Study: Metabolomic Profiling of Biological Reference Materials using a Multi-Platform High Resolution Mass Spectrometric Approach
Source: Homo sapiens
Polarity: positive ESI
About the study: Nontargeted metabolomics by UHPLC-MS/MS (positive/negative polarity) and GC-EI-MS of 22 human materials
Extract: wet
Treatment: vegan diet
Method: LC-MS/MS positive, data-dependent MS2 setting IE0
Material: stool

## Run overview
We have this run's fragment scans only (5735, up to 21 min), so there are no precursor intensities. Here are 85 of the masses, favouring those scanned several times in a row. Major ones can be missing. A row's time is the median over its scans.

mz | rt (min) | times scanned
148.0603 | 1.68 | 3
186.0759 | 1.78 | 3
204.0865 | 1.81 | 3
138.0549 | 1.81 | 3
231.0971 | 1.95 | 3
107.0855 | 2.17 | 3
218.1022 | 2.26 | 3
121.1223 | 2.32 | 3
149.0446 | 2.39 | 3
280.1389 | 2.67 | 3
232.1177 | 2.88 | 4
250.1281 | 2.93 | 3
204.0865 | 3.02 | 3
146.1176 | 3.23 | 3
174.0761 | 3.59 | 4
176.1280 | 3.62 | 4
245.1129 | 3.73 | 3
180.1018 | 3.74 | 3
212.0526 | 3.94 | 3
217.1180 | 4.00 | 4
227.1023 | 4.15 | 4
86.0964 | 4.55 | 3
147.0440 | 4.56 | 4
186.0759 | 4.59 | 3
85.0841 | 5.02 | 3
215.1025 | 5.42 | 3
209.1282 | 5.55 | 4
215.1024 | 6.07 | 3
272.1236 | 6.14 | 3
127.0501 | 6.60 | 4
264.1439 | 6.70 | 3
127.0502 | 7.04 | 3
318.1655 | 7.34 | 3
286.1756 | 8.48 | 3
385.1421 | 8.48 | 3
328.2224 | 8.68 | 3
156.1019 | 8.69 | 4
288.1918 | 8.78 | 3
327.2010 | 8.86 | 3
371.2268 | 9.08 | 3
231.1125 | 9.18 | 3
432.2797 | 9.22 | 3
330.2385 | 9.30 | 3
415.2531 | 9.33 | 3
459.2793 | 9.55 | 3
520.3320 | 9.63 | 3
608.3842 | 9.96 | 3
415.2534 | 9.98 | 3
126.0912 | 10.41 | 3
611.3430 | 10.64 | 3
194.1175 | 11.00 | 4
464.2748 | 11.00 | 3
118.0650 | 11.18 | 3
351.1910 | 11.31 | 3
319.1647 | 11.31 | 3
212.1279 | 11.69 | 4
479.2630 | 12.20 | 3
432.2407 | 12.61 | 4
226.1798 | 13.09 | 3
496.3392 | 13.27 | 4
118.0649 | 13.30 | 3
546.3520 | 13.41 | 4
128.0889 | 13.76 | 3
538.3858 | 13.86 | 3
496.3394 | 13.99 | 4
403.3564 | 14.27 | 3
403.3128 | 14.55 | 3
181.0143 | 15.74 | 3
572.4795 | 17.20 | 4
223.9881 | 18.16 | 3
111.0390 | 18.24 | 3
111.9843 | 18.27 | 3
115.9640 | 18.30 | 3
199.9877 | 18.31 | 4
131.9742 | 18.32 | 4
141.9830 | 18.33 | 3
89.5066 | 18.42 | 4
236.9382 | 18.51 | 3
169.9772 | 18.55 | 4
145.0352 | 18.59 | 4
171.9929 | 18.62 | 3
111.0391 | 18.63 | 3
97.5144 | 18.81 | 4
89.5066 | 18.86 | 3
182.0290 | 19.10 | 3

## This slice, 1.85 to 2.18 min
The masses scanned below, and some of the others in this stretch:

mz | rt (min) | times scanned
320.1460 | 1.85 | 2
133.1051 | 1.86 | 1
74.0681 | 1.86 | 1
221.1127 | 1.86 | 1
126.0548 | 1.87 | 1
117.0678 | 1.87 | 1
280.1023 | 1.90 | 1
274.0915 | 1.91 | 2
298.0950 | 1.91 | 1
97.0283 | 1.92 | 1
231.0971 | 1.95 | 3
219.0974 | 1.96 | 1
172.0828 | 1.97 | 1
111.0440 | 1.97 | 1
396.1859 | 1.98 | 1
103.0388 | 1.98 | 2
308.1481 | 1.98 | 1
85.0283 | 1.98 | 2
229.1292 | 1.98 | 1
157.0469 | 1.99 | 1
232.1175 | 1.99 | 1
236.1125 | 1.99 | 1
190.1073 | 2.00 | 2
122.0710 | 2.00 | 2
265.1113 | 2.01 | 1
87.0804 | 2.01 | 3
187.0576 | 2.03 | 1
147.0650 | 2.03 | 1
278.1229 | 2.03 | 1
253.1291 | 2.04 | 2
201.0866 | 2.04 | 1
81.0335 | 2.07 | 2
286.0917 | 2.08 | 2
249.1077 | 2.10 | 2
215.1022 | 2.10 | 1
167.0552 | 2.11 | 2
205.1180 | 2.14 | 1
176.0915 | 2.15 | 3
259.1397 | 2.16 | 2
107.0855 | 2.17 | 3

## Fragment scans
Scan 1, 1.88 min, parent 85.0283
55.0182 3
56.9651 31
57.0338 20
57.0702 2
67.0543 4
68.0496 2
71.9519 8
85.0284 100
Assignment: Losses from the precursor: CO to 57.0338, CH2O to 55.0182. Assigned product ions: 57.0338 C3H5O+, 55.0182 C3H3O+. Likely formula C4H4O2 ([M+H]+, ion C4H5O2+).

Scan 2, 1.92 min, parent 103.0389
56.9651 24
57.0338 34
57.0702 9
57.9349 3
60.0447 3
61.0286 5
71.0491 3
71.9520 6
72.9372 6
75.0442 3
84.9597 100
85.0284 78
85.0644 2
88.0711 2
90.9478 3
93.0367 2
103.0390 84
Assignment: Losses from the precursor: H2O to 85.0284, CH2O2 to 57.0338. Assigned ions: 85.0284 C4H5O2+, 61.0286 C2H5O2+, 57.0338 C3H5O+. Likely formula C4H6O3 ([M+H]+, ion C4H7O3+).

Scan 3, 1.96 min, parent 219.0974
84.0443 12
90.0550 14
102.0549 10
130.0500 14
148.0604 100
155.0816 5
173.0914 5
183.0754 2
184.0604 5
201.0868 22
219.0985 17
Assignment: Losses from the precursor: H2O to 201.0868, C5H7NO3 to 90.0550. Assigned ions: 201.0868 C8H13N2O4+, 148.0604 C5H10NO4+, 130.0500 C5H8NO3+, 90.0550 C3H8NO2+. [M+H]+ of C8H14N2O5; probably Alanine glutamate, CC(N)C(=O)NC(CCC(=O)O)C(=O)O or a near isomer. Confidence 0.80.

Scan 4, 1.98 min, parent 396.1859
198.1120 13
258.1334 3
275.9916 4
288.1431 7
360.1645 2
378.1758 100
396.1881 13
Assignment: Peaks explained: 378.1758 C16H28NO9+, 288.1431 C13H22NO6+, 198.1120 C10H16NO3+. Level 4: C16H29NO10 | [M+H]+.

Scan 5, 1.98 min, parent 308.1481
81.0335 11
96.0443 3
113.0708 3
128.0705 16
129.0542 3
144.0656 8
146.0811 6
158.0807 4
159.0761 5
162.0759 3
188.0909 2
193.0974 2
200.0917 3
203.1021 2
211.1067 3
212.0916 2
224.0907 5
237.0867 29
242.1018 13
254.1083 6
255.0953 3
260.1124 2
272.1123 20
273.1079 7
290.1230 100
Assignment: Low-mass fragments fit 159.0761 C6H11N2O3+, 146.0811 C6H12NO3+, 144.0656 C6H10NO3+, 128.0705 C6H10NO2+, 81.0335 C5H5O+. Formula: undetermined. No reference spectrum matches.

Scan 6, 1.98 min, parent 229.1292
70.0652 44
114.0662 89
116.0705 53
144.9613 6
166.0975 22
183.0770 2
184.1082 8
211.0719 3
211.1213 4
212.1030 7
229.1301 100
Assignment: Neutral losses: H3N (ammonia) to 212.1030, CH3NO (formamide (or NH3 + CO)) to 184.1082. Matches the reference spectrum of N(delta)-(5-Methyl-4-oxo-2-imidazolin-2-yl)ornithine. Formula C9H16N4O3, ion [M+H]+, structure CC1N=C(NCCCC(N)C(=O)O)NC1=O. Could also be Cc1[nH]c(NCCCC(N)C(=O)O)nc1O. Class: Organic acids and derivatives / Carboxylic acids and derivatives.

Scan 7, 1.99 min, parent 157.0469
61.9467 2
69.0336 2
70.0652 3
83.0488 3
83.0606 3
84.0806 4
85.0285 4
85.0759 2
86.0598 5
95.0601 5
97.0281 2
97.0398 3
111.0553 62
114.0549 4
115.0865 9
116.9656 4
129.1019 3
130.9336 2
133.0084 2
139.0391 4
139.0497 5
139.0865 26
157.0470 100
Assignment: Ion formula probably C5H10NaO4+. Another ion of the same compound would help confirm this.

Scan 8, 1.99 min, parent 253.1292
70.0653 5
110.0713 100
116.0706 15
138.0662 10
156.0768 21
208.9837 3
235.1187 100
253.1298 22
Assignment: Losses from the precursor: H2O to 235.1187. Fragments: 235.1187 C11H15N4O2+, 156.0768 C6H10N3O2+, 116.0706 C5H10NO2+, 110.0713 C5H8N3+. [M+H]+ of C11H16N4O3; a weak lead is Histidylproline, NC(Cc1c[nH]cn1)C(=O)N1CCCC1C(=O)O or something close to it. Confidence 0.54.

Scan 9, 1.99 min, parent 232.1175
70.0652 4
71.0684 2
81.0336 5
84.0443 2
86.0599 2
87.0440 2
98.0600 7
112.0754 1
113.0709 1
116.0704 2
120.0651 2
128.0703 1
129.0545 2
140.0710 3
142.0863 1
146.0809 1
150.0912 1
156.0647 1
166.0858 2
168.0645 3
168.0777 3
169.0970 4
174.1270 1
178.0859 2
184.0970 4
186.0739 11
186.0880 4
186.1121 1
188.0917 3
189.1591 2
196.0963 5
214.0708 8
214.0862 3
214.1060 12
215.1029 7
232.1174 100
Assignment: Losses from the precursor: H2O to 214.1060, 2 H2O to 196.0963, 3 H2O to 178.0859, C6H10O5 to 70.0652. Composition C10H18NO5+; not identified further. A better scan would help confirm this. Confidence 0.94.

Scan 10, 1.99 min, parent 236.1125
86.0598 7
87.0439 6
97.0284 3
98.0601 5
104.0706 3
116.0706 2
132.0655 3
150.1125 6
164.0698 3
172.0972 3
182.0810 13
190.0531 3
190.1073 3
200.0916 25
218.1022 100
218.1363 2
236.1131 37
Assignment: Assigned product ions: 218.1022 C9H16NO5+, 200.0916 C9H14NO4+, 182.0810 C9H12NO3+, 86.0598 C4H8NO+. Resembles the [M+H]+ spectrum of a known compound (O=CC(NCC(O)CO)C(O)C(O)C(O)CO, m/z 254.1234); the precursor differs by -H2O. 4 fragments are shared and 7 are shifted. Ion formula C9H18NO6+. The formula is firmer than the structure.

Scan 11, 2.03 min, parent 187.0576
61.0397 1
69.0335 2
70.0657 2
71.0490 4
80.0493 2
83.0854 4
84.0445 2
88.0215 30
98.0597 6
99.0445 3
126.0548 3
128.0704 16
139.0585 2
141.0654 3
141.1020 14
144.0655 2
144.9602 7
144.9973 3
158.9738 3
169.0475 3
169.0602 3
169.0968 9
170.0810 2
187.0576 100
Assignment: Composition C6H12NaO5+; not identified further. Another ion of the same compound would help confirm this.

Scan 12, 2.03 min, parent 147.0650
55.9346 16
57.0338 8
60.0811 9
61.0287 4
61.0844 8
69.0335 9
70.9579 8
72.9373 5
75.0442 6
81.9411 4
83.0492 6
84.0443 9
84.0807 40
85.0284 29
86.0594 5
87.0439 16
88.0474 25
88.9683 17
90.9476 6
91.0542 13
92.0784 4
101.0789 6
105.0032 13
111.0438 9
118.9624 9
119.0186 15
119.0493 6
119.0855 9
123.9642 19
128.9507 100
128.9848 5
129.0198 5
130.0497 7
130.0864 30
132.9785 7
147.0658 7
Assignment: Losses from the precursor: C2H4O2 to 87.0439. Low-mass fragments fit 87.0439 C4H7O2+, 85.0284 C4H5O2+, 84.0807 C5H10N+, 84.0443 C4H6NO+, 69.0335 C4H5O+. Commonly read as 85.0284 (the acylcarnitine marker), 84.0807 (lysine or pipecolate immonium), though other structures fit. Formula: undetermined. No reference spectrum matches.

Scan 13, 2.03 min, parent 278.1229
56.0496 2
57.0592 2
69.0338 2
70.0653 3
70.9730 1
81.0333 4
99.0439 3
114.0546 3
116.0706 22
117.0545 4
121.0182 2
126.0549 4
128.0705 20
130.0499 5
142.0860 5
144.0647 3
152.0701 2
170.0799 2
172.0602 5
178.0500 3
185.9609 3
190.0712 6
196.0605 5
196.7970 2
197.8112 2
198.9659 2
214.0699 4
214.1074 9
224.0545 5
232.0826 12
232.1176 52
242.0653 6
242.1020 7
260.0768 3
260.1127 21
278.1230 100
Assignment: Losses from the precursor: H2O to 260.1127, CH2O2 to 232.1176, CH2O2 + H2O to 214.1074, C6H10O5 to 116.0706. Likely formula C11H19NO7 ([M+H]+, ion C11H20NO7+). A better scan would help confirm this. Confidence 0.78.
Candidates for C11H19NO7 [M+H]+, with the chance of each:
  0.11 O=C(OCC1OC(O)C(O)C(O)C1O)C1CCCN1
  0.08 O=CC(O)C(O)C(O)C(O)COC(=O)C1CCCN1
  0.81 other

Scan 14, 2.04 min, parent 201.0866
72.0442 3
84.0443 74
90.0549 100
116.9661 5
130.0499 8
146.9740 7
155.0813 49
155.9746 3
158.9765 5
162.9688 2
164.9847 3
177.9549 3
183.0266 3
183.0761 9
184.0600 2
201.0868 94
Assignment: Comes out with scan 3, and together they fit one molecule, C8H14N2O5, as [M+H]+ there and [M+H-H2O]+ here. That would make the ion C8H13N2O4+.

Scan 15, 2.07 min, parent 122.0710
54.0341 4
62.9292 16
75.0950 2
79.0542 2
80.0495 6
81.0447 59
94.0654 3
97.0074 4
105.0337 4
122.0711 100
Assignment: Assigned product ions: 81.0447 C4H5N2+, 80.0495 C5H6N+, 54.0341 C3H4N+. Composition C6H8N3+; not identified further. Confidence 1.00.

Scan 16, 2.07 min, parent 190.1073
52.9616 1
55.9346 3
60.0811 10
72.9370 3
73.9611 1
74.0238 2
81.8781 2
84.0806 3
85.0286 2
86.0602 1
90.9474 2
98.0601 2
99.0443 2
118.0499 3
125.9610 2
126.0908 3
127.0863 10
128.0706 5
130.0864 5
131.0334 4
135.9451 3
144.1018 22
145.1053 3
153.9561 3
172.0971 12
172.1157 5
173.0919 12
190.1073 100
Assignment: Composition C8H16NO4+; not identified further. Confidence 1.00.

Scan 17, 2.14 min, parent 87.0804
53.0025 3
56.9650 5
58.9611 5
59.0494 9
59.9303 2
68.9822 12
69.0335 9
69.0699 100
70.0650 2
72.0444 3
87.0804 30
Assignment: Losses from the precursor: H2O to 69.0699. Likely formula C5H10O ([M+H]+, ion C5H11O+). Confidence 0.92. Class: Organooxygen compounds. A better scan would help confirm this.
Candidates for C5H10O [M+H]+, with the chance of each:
  0.31 Cyclopentanol, OC1CCCC1
  0.05 2-methyl-3-buten-2-ol, C=CC(C)(C)O
  0.64 other

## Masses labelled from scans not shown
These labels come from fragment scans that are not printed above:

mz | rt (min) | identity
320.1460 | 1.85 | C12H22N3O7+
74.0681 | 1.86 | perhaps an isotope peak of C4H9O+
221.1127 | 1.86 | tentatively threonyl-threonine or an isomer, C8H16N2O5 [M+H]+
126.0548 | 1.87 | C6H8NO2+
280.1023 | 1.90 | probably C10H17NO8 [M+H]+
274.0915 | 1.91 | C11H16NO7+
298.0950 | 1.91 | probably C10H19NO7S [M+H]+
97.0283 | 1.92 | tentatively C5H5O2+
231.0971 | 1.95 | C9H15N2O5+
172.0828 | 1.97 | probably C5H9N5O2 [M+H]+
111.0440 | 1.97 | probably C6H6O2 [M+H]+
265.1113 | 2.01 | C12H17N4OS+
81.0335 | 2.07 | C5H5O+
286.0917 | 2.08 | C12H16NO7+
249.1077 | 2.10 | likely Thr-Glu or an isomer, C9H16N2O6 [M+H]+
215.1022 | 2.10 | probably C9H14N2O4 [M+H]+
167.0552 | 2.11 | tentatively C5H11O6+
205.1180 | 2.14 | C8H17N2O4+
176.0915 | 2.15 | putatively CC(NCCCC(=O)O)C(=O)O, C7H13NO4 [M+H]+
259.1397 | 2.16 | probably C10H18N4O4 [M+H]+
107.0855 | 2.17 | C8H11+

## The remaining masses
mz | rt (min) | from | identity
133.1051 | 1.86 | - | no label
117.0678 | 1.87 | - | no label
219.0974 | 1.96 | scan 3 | likely Alanine glutamate or an isomer, C8H14N2O5 [M+H]+
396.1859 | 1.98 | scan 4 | probably C16H29NO10 [M+H]+
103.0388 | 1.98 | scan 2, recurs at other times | probably C4H6O3 [M+H]+ (perhaps background, or a peak's tail)
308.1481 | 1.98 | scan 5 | no label
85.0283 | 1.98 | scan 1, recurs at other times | probably C4H4O2 [M+H]+ (perhaps background, or a peak's tail)
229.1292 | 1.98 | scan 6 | putatively N(delta)-(5-Methyl-4-oxo-2-imidazolin-2-yl)ornithine or an isomer, C9H16N4O3 [M+H]+
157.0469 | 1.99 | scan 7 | tentatively C5H10NaO4+
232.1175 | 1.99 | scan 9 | probably C10H18NO5+
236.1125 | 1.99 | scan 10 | C9H18NO6+
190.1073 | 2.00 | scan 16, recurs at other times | C8H16NO4+ (perhaps background, or a peak's tail)
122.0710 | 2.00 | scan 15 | C6H8N3+
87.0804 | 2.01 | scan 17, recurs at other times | probably C5H10O [M+H]+ (perhaps background, or a peak's tail)
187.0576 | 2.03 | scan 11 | probably C6H12NaO5+
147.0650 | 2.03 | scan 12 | no label
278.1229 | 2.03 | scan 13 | probably C11H19NO7 [M+H]+
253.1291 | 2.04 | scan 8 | tentatively Histidylproline or an isomer, C11H16N4O3 [M+H]+
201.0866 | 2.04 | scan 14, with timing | probably [M+H-H2O]+ of the molecule that gives 219.0974 (likely Alanine glutamate or an isomer)

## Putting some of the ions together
- At 1.96 min, 2 masses probably come from one molecule, likely Alanine glutamate or an isomer (C8H14N2O5): 219.0974 [M+H]+ and 201.0866 [M+H-H2O]+.